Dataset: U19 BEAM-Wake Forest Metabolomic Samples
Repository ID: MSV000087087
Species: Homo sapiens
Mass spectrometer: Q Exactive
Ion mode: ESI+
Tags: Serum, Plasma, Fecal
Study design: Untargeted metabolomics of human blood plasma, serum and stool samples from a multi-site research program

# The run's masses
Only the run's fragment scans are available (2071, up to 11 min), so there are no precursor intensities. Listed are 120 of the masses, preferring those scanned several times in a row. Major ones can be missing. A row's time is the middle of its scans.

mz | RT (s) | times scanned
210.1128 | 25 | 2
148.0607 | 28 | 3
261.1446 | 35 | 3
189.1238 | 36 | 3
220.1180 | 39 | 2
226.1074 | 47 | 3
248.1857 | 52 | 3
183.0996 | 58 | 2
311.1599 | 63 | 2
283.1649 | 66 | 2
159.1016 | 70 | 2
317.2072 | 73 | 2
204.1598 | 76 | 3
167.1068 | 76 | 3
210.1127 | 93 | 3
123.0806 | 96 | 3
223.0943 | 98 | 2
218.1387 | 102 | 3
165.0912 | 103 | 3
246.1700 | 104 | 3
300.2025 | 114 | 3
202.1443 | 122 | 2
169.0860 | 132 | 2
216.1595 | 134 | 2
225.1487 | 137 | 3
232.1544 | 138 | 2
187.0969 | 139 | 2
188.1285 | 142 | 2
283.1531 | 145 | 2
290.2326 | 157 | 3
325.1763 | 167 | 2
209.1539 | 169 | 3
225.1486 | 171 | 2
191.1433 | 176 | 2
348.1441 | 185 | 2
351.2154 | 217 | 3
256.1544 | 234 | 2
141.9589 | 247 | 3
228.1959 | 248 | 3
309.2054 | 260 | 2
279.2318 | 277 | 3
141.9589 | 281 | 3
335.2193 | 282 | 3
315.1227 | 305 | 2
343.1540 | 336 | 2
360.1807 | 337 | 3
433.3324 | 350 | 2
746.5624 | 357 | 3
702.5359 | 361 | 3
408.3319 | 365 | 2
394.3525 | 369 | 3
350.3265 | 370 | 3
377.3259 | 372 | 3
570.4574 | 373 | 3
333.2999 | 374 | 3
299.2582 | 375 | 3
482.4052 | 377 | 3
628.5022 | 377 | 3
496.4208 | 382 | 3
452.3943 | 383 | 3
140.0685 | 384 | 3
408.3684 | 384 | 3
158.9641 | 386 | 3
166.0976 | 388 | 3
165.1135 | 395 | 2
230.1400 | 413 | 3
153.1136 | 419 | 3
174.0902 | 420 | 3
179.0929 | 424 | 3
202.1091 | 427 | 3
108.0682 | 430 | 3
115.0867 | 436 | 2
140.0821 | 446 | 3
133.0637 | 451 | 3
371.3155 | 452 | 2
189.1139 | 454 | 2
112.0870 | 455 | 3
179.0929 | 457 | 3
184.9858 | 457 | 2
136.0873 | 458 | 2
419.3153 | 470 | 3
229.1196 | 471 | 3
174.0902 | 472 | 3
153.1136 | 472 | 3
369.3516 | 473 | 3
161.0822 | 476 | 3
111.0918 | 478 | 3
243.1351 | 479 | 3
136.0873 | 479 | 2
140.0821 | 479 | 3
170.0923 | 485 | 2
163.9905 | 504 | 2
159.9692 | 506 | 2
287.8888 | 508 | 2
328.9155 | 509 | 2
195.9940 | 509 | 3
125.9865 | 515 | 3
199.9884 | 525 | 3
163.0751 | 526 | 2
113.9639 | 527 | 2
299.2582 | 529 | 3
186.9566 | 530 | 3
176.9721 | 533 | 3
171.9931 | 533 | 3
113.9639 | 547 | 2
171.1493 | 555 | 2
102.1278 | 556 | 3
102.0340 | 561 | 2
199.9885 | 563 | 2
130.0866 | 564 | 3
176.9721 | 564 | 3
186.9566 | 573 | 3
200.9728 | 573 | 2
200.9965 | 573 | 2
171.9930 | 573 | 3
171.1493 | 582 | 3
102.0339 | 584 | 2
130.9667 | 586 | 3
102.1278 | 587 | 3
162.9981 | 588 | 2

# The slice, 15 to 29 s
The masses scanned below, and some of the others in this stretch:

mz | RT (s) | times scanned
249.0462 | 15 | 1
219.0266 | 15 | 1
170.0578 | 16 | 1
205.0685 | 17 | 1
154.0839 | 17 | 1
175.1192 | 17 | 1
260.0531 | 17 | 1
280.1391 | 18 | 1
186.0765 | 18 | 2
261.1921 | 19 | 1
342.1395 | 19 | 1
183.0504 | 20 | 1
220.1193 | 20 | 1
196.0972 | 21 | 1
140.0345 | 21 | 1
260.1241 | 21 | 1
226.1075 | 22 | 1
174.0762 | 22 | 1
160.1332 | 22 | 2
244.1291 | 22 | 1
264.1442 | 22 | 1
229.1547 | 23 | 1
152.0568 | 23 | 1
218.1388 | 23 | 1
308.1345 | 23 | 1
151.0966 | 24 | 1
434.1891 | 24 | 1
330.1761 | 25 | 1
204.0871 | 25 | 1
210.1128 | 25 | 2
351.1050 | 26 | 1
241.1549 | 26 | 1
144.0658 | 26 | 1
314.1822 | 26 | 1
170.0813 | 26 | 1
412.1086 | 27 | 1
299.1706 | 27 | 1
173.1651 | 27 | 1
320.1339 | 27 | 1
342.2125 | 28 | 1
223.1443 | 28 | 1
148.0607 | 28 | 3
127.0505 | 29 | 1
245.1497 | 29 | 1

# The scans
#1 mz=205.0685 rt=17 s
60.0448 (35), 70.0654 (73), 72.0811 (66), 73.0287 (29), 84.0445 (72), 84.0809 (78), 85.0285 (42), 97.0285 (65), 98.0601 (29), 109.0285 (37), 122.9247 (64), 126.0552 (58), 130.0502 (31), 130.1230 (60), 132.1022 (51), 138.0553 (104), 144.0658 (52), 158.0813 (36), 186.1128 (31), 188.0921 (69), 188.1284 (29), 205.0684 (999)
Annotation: Fragments with one fitting formula: 138.0553 C7H8NO2+, 126.0552 C6H8NO2+, 84.0809 C5H10N+, 84.0445 C4H6NO+, 70.0654 C4H8N+. Commonly read as 84.0809 (lysine or pipecolate immonium), 84.0445 (glutamate or glutamine fragment), 70.0654 (proline immonium), though other structures fit.

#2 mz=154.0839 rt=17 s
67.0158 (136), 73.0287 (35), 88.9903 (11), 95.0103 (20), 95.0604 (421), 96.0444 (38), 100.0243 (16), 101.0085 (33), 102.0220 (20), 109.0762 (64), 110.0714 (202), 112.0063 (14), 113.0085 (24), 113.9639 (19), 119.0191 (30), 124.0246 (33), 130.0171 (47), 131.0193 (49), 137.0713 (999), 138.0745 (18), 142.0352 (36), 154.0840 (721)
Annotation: The ion is C6H13NNaO2+. Another ion of the same compound would help confirm this. Much of the strong signal is not assigned to this ion.

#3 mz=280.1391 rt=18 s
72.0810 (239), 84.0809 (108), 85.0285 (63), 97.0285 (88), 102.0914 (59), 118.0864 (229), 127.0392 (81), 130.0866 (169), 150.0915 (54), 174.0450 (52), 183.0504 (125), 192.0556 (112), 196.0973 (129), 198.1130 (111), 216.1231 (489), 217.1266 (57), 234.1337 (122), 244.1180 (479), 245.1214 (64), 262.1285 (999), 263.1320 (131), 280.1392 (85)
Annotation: Assigned product ions: 262.1285 C11H20NO6+, 216.1231 C10H18NO4+. C11H22NO7+; most likely C11H21NO7 as [M+H]+. No structure assigned. Estimated probability 0.91.
Candidates for C11H21NO7 [M+H]+, with the chance of each: N-(1-deoxy-fructopyranos-1-yl)-valine betaine, CC(C)C(NCC1(O)OCC(O)C(O)C1O)C(=O)O 0.16; N-(1-Deoxy-1-fructosyl)valine, CC(C)C(NCC1(O)OC(CO)C(O)C1O)C(=O)O 0.13; CC(C)C(NCC(=O)C(O)C(O)C(O)CO)C(=O)O 0.11; not listed 0.60

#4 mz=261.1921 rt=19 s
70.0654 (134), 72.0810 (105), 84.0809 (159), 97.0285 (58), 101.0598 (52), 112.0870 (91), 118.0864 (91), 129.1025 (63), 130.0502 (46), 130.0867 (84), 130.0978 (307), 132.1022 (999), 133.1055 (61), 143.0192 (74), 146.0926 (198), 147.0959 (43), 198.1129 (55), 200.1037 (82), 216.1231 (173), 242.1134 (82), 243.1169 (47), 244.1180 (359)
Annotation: Fragments with one fitting formula: 146.0926 C5H12N3O2+, 132.1022 C6H14NO2+, 130.0978 C5H12N3O+, 84.0809 C5H10N+, 70.0654 C4H8N+. Commonly read as 84.0809 (lysine or pipecolate immonium), though other structures fit.

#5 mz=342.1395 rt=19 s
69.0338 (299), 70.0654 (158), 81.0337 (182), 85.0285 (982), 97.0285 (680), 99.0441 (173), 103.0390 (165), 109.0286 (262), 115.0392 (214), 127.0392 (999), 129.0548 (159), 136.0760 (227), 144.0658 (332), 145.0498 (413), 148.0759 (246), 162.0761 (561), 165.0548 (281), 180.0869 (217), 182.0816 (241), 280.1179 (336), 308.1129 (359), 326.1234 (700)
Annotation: Fragments: 127.0392 C6H7O3+, 85.0285 C4H5O2+. The ion is C12H24NO10+. Estimated probability 0.99.

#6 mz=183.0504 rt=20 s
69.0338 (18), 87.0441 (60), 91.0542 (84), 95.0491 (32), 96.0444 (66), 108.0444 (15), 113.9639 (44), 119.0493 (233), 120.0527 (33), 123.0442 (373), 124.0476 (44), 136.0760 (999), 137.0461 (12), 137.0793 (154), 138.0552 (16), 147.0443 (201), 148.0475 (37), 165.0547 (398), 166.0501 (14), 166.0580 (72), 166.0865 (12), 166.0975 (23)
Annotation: No confident match or formula.

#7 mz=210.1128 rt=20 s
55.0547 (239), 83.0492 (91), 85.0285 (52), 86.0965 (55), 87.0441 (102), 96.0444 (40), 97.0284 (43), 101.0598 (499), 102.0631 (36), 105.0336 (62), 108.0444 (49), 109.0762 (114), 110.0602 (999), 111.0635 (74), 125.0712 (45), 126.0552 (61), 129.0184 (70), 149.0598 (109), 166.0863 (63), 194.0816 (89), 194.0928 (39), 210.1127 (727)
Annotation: Assigned product ions: 149.0598 C9H9O2+, 110.0602 C6H8NO+, 101.0598 C5H9O2+, 87.0441 C4H7O2+, 83.0492 C5H7O+, 55.0547 C4H7+. The ion is C11H16NO3+. Estimated probability 0.99.

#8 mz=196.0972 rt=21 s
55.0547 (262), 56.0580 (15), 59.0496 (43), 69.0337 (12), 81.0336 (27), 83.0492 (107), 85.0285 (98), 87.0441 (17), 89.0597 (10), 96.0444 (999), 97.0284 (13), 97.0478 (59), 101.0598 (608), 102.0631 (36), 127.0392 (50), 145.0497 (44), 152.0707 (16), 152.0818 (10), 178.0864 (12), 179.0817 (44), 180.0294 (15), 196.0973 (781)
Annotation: The ion is C10H14NO3+. Estimated probability 0.99.
Candidates for C10H13NO3 [M+H]+, with the chance of each: 5-(4-oxo-1-pyridinyl)pentanoic acid, O=C(O)CCCCn1ccc(=O)cc1 0.14; O=C([O-])CCCC[n+]1cccc(O)c1 (in silico) 0.03; not listed 0.83

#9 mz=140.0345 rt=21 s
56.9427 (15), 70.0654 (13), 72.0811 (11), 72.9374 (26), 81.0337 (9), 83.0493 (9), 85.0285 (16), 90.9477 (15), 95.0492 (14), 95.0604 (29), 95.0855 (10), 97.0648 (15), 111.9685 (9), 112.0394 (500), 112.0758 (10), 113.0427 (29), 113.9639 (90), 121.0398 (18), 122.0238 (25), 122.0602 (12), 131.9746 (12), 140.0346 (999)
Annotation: Mass differences fit CO to 112.0394. Fragments: 122.0238 C6H4NO2+, 112.0394 C5H6NO2+. Best ion formula, uncertain: C6H6NO3+. Estimated probability 0.56.

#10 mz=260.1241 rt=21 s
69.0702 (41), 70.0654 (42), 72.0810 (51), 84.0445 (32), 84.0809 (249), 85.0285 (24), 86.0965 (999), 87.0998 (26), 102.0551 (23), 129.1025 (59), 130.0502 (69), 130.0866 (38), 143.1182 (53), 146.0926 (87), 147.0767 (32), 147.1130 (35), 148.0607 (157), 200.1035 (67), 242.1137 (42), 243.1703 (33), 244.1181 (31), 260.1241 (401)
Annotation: Fragments: 200.1035 C8H14N3O3+, 148.0607 C5H10NO4+, 146.0926 C5H12N3O2+, 130.0502 C5H8NO3+, 86.0965 C5H12N+, 84.0809 C5H10N+. C10H18N3O5+; most likely C10H17N3O5 as [M+H]+. No structure assigned. Estimated probability 0.92.

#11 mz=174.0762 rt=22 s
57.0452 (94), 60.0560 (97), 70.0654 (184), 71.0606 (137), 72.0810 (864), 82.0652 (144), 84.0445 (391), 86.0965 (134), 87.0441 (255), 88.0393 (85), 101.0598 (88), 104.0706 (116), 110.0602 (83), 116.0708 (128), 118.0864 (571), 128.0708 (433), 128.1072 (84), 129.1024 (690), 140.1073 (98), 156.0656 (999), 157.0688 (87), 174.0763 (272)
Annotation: Mass differences fit H2O to 156.0656, CH2O2 to 128.0708. Fragment formulas: 156.0656 C7H10NO3+, 128.0708 C6H10NO2+, 118.0864 C5H12NO2+, 87.0441 C4H7O2+, 84.0445 C4H6NO+, 72.0810 C4H10N+. C7H12NO4+; most likely C7H11NO4 as [M+H]+. No structure assigned. Estimated probability 0.81.

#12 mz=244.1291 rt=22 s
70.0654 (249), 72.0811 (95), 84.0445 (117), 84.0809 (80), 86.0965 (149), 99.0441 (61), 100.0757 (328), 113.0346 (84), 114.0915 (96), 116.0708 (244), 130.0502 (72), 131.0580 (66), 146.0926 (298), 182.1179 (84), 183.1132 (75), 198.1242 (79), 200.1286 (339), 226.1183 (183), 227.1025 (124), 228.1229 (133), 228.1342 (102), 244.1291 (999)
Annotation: Mass differences fit NH3 to 227.1025, H2O to 226.1183, CH2O2 to 198.1242. Fragments: 146.0926 C5H12N3O2+, 100.0757 C5H10NO+. Best ion formula, uncertain: C10H18N3O4+. Estimated probability 0.78.

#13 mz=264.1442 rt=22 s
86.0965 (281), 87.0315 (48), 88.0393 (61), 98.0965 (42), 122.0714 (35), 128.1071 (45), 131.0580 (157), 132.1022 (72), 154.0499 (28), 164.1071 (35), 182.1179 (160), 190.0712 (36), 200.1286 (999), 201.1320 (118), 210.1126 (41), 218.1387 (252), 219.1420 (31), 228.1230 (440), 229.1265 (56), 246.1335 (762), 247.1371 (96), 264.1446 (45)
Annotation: Fragments: 246.1335 C11H20NO5+, 228.1230 C11H18NO4+, 218.1387 C10H20NO4+, 200.1286 C10H18NO3+, 182.1179 C10H16NO2+, 86.0965 C5H12N+. Level 3: related to the [M+H]+ ion of a known compound, CC(C)(C)C(N)C(=O)OCC(=O)C(O)C(O)C(O)CO, with -CH2O (-30.0106 Da). So [M+H]+ of C11H21NO6. The link is tentative.

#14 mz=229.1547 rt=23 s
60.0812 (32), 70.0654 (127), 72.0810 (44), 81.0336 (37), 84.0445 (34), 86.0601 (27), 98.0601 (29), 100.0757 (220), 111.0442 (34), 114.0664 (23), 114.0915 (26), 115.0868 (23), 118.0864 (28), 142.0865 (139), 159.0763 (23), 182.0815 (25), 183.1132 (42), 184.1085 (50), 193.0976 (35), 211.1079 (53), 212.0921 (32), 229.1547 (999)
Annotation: Assigned product ions: 142.0865 C7H12NO2+, 100.0757 C5H10NO+, 70.0654 C4H8N+. The ion is C11H21N2O3+. Estimated probability 0.92.

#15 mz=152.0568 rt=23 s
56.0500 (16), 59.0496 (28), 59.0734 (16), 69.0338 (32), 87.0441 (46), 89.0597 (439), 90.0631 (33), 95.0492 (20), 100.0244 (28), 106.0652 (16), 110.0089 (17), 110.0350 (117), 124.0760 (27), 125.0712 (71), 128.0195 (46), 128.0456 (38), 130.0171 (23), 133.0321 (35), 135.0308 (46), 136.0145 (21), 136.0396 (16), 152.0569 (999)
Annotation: Mass differences fit NH3 to 135.0308. Assigned ions: 135.0308 C5H3N4O+, 110.0350 C4H4N3O+. The ion is C5H6N5O+.

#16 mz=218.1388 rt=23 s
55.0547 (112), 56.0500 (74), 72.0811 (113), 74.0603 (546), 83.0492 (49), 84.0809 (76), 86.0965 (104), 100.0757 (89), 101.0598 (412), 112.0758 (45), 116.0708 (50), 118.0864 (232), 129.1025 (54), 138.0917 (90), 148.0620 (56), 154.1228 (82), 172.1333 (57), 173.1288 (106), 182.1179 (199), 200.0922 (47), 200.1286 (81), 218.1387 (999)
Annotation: Assigned ions: 182.1179 C10H16NO2+, 118.0864 C5H12NO2+, 101.0598 C5H9O2+, 74.0603 C3H8NO+, 72.0811 C4H10N+, 55.0547 C4H7+. The ion is C10H20NO4+. Estimated probability 1.00.

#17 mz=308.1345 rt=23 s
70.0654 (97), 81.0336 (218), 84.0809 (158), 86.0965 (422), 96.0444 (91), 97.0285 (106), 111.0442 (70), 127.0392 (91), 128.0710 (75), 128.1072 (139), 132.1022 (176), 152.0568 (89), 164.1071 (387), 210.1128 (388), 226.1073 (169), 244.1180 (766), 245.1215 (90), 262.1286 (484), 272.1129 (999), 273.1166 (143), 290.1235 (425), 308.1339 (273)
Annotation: Fragments: 290.1235 C12H20NO7+, 272.1129 C12H18NO6+, 262.1286 C11H20NO6+, 244.1180 C11H18NO5+, 210.1128 C11H16NO3+, 86.0965 C5H12N+. C12H22NO8+; most likely C12H21NO8 as [M+H]+. No structure assigned. Estimated probability 0.97.
Candidates for C12H21NO8 [M+H]+, with the chance of each: CC(C)CC(NC(=O)C1OC(O)C(O)C(O)C1O)C(=O)O (in silico) 0.14; CCC(C)C(NC(=O)C1OC(O)C(O)C(O)C1O)C(=O)O (in silico) 0.03; not listed 0.83

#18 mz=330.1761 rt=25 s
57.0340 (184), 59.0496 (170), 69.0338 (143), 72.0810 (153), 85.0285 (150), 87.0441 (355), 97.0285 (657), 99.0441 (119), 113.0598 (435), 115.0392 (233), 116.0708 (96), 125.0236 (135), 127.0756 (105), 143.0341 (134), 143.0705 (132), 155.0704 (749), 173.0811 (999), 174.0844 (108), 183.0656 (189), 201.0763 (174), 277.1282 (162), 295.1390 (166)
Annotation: Fragments: 173.0811 C8H13O4+, 155.0704 C8H11O3+, 113.0598 C6H9O2+, 97.0285 C5H5O2+. C12H28NO9+; most likely C12H24O9 as [M+NH4]+. No structure assigned. Estimated probability 0.94.

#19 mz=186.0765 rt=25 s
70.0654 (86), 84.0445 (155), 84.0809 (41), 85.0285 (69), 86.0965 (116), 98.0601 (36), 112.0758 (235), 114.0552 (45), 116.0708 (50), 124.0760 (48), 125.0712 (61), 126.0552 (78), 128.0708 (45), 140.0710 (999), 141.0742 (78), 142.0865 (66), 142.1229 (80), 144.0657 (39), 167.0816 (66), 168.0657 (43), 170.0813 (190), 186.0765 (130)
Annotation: Assigned ions: 140.0710 C7H10NO2+, 112.0758 C6H10NO+, 86.0965 C5H12N+, 84.0445 C4H6NO+. The ion is C8H12NO4+. Estimated probability 1.00.
Candidates for C8H11NO4 [M+H]+, with the chance of each: 1-(2-oxopropanoyl)pyrrolidine-2-carboxylic acid, CC(=O)C(=O)N1CCCC1C(=O)O 0.23; not listed 0.77

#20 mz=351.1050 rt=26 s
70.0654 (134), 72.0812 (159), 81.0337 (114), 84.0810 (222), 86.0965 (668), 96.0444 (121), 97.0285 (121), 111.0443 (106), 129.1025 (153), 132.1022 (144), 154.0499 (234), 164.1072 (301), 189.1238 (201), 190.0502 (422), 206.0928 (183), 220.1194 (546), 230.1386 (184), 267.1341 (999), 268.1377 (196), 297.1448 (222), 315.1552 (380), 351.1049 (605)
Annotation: Comes out with scan 18, and together they fit one molecule, C12H24O9, as [M+NH4]+ there and [M+K]+ here. From this scan alone: Fragments with one fitting formula: 164.1072 C10H14NO+, 154.0499 C7H8NO3+, 86.0965 C5H12N+, 84.0810 C5H10N+, 72.0812 C4H10N+. Commonly read as 86.0965 (leucine or isoleucine immonium), 84.0810 (lysine or pipecolate immonium), though other structures fit.

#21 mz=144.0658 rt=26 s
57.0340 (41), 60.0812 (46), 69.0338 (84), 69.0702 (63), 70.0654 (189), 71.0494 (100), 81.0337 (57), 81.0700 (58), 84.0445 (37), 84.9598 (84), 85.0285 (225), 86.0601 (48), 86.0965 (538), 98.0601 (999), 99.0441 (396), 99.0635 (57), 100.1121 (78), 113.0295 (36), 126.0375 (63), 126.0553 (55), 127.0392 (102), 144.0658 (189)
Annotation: Fragment formulas: 99.0441 C5H7O2+, 98.0601 C5H8NO+, 85.0285 C4H5O2+. The ion is C6H10NO3+. Possibly formed in the source. Estimated probability 0.99.

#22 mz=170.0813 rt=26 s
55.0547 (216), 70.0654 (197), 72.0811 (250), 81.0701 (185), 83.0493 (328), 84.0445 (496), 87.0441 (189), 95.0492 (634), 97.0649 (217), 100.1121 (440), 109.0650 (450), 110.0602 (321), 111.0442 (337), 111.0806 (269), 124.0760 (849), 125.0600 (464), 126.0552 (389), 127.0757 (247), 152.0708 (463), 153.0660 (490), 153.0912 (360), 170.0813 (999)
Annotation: Assigned product ions: 152.0708 C8H10NO2+, 125.0600 C7H9O2+, 124.0760 C7H10NO+, 109.0650 C7H9O+, 95.0492 C6H7O+, 84.0445 C4H6NO+. The ion is C8H12NO3+. Estimated probability 0.99.

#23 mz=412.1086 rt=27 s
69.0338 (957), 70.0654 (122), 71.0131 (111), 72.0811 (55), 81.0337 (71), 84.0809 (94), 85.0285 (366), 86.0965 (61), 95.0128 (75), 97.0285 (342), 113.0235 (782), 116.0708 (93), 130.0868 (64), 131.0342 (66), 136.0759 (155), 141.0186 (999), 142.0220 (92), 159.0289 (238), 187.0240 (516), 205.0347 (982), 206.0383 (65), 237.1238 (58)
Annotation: Precursor ion composition C14H22NO13+; no structure assigned.

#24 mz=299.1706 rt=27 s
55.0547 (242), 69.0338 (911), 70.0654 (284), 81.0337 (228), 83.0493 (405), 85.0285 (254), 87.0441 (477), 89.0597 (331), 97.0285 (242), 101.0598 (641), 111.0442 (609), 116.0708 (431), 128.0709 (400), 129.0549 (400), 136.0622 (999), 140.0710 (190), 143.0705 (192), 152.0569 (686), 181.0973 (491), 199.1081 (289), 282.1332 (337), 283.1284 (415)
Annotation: Fragments with one fitting formula: 136.0622 C5H6N5+, 116.0708 C5H10NO2+, 87.0441 C4H7O2+, 83.0493 C5H7O+, 69.0338 C4H5O+. Commonly read as 136.0622 (protonated adenine), though other structures fit.

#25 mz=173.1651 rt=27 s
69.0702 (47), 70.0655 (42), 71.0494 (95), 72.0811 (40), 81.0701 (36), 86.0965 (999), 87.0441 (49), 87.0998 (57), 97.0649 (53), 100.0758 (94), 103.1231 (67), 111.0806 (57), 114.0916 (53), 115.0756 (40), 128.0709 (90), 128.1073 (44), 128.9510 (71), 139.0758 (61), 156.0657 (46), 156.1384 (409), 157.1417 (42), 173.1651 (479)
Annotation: C9H21N2O+; most likely C9H20N2O as [M+H]+. No structure assigned. Estimated probability 0.97.

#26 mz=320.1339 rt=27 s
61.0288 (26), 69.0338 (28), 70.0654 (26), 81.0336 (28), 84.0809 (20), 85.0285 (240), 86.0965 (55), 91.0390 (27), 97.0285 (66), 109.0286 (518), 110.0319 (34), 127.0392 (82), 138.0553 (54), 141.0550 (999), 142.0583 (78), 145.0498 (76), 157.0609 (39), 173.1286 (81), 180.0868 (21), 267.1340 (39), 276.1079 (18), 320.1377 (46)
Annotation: Assigned ions: 141.0550 C7H9O3+, 109.0286 C6H5O2+, 85.0285 C4H5O2+. C13H22NO8+; most likely C13H18O8 as [M+NH4]+. No structure assigned. Estimated probability 0.97. Likely class: Organooxygen compounds.
Candidates for C13H18O8 [M+NH4]+, with the chance of each: Methoxybenzenediol + O-Hex, COc1cc(O)ccc1OC1OC(CO)C(O)C(O)C1O 0.26; COc1cc(O)cc(OC2OC(CO)C(O)C(O)C2O)c1 0.13; Tachioside, COc1cc(OC2OC(CO)C(O)C(O)C2O)ccc1O 0.12; COc1ccc(O)c(OC2OC(CO)C(O)C(O)C2O)c1 0.07; COc1c(O)cccc1OC1OC(CO)C(O)C(O)C1O 0.06; not listed 0.36

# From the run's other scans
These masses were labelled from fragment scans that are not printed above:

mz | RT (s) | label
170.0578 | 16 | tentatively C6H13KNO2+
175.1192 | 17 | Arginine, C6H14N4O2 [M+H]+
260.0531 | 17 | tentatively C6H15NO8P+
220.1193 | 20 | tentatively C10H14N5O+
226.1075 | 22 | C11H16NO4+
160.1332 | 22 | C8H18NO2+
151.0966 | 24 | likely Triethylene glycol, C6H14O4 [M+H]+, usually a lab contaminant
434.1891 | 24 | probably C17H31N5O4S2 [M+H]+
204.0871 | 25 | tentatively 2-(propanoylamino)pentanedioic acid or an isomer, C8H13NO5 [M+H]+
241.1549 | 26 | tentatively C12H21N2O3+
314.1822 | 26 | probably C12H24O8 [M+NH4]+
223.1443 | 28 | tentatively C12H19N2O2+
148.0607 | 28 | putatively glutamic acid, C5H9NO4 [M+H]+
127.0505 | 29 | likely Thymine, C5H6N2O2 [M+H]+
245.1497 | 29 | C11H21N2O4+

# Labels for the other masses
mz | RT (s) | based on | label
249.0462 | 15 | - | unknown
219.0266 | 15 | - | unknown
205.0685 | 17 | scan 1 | unknown
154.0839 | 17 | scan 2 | probably C6H13NNaO2+ (the spectrum may be mixed)
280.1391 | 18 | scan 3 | probably C11H21NO7 [M+H]+
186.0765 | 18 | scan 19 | C8H12NO4+
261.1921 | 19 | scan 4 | unknown
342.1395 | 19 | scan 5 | C12H24NO10+
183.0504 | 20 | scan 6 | unknown
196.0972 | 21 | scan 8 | C10H14NO3+
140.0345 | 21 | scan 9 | tentatively C6H6NO3+
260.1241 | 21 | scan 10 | probably C10H17N3O5 [M+H]+
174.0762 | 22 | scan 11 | probably C7H11NO4 [M+H]+
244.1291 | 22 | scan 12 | tentatively C10H18N3O4+
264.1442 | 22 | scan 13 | probably C11H21NO6 [M+H]+
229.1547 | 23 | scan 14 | C11H21N2O3+
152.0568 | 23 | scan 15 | probably C5H6N5O+
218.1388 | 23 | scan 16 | C10H20NO4+
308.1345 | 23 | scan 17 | probably C12H21NO8 [M+H]+
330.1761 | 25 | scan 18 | probably C12H24O9 [M+NH4]+
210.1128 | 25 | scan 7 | C11H16NO3+
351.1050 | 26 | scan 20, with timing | probably [M+K]+ of the molecule that gives 330.1761 (C12H24O9)
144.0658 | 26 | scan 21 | C6H10NO3+
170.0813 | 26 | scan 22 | C8H12NO3+
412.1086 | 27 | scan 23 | C14H22NO13+
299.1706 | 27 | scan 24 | unknown
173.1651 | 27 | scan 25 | probably C9H20N2O [M+H]+
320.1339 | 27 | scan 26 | probably C13H18O8 [M+NH4]+
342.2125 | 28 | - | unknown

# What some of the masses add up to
- At 25 s, 2 masses probably come from one molecule, C12H24O9: 330.1761 [M+NH4]+ and 351.1050 [M+K]+.